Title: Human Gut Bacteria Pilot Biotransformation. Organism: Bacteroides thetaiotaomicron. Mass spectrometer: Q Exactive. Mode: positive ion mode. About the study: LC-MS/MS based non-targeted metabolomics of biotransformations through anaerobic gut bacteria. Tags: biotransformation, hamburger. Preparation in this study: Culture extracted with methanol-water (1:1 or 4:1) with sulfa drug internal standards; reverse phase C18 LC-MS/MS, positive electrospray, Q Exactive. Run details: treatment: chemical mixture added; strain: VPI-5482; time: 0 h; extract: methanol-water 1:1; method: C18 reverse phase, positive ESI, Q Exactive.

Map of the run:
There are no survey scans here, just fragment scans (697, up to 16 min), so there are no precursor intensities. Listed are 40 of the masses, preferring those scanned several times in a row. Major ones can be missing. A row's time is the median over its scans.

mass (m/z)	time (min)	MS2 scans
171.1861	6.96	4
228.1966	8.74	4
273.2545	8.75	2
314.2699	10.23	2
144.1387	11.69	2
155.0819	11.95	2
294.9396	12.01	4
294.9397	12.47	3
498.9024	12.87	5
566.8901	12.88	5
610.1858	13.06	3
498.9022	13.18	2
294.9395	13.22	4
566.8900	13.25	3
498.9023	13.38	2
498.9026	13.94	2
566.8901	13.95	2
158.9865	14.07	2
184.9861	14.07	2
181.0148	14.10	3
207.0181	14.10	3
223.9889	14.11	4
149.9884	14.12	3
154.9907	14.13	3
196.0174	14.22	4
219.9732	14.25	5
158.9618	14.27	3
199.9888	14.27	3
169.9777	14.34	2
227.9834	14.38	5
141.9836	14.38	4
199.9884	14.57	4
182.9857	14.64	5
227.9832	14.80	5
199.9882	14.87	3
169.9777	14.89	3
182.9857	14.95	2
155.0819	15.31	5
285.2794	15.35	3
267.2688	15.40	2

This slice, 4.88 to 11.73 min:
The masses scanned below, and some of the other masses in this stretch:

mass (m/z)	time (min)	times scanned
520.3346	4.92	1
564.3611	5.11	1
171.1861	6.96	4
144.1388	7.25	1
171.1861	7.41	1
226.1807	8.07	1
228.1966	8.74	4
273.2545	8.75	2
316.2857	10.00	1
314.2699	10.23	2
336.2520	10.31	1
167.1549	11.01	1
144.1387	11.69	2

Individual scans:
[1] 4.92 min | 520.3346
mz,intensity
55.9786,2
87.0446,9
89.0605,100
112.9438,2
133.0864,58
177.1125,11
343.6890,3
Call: undecaethylene glycol, OCCOCCOCCOCCOCCOCCOCCOCCOCCOCCOCCO; C22H46O12, [M+NH4]+. No standard was run. Class: Organooxygen compounds.
Possible structures for C22H46O12 [M+NH4]+ (probability): undecaethylene glycol, OCCOCCOCCOCCOCCOCCOCCOCCOCCOCCOCCO: 0.96; other: 0.04
Peak assignments: 87.0446 C4H7O2+; 89.0605 C4H9O2+ (*CCOCCO); 133.0864 C6H13O3+ (*CCOCCOCCO); 177.1125 C8H17O4+ (*CCOCCOCCOCCO)

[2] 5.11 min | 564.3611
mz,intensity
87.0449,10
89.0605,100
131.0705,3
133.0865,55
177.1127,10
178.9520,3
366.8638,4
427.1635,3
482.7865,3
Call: Tentative: dodecaethylene glycol (C24H50O13, [M+NH4]+), OCCOCCOCCOCCOCCOCCOCCOCCOCCOCCOCCOCCO, or a close isomer. Belongs to Organic oxygen compounds / Organooxygen compounds.
Peak assignments: 87.0449 C4H7O2+; 89.0605 C4H9O2+; 131.0705 C6H11O3+; 133.0865 C6H13O3+; 177.1127 C8H17O4+

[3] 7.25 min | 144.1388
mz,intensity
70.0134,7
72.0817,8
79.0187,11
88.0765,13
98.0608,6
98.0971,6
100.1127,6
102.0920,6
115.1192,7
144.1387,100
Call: C8H18NO+; most likely C8H17NO as [M+H]+. No structure assigned.
Peak assignments: 72.0817 C4H10N+ (C4H8O lost); 88.0765 C4H10NO+ (C4H8 lost); 98.0971 C6H12N+ (C2H6O lost); 100.1127 C6H14N+ (C2H4O lost); 102.0920 C5H12NO+ (C3H6 lost); 144.1387 precursor

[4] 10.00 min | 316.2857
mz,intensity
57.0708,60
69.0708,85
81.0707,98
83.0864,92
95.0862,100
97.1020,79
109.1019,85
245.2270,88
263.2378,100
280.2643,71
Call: Composition C18H38NO3+; not identified further.
Peak assignments: 57.0708 C4H9+; 69.0708 C5H9+; 81.0707 C6H9+; 83.0864 C6H11+; 95.0862 C7H11+; 97.1020 C7H13+; 109.1019 C8H13+; 245.2270 C18H29+; 263.2378 C18H31O+ (2 H2O + NH3 lost); 280.2643 C18H34NO+ (2 H2O lost)

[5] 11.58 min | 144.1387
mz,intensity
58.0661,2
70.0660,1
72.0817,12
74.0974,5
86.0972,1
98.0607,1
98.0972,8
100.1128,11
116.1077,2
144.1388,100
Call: C8H18NO+; most likely C8H17NO as [M+H]+. No structure assigned.
Possible structures for C8H17NO [M+H]+ (probability): 3-(diethylamino)butan-2-one, CCN(CC)C(C)C(C)=O: 0.26; other: 0.74
Peak assignments: 58.0661 C3H8N+ (C5H10O lost); 70.0660 C4H8N+ (C4H10O lost); 72.0817 C4H10N+ (C4H8O lost); 74.0974 C4H12N+ (C4H6O lost); 86.0972 C5H12N+ (C3H6O lost); 98.0972 C6H12N+ (C2H6O lost); 100.1128 C6H14N+ (C2H4O lost); 116.1077 C6H14NO+ (C2H4 lost); 144.1388 precursor

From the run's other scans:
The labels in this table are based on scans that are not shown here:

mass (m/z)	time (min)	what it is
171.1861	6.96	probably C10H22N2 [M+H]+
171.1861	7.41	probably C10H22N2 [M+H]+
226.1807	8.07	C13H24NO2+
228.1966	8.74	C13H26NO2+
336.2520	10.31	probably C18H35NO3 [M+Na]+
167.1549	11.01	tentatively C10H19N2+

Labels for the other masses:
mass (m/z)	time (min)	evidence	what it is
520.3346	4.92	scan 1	undecaethylene glycol, C22H46O12 [M+NH4]+, usually a lab contaminant
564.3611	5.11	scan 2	tentatively dodecaethylene glycol or an isomer, C24H50O13 [M+NH4]+, usually a lab contaminant
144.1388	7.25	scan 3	probably C8H17NO [M+H]+
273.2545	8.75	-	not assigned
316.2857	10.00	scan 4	C18H38NO3+
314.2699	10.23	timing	probably [M+H]+ of the molecule that gives 336.2520 (C18H35NO3)
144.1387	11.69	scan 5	probably C8H17NO [M+H]+

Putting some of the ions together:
- At 10.31 min, 2 masses probably come from one molecule, C18H35NO3: 336.2520 [M+Na]+ and 314.2699 [M+H]+.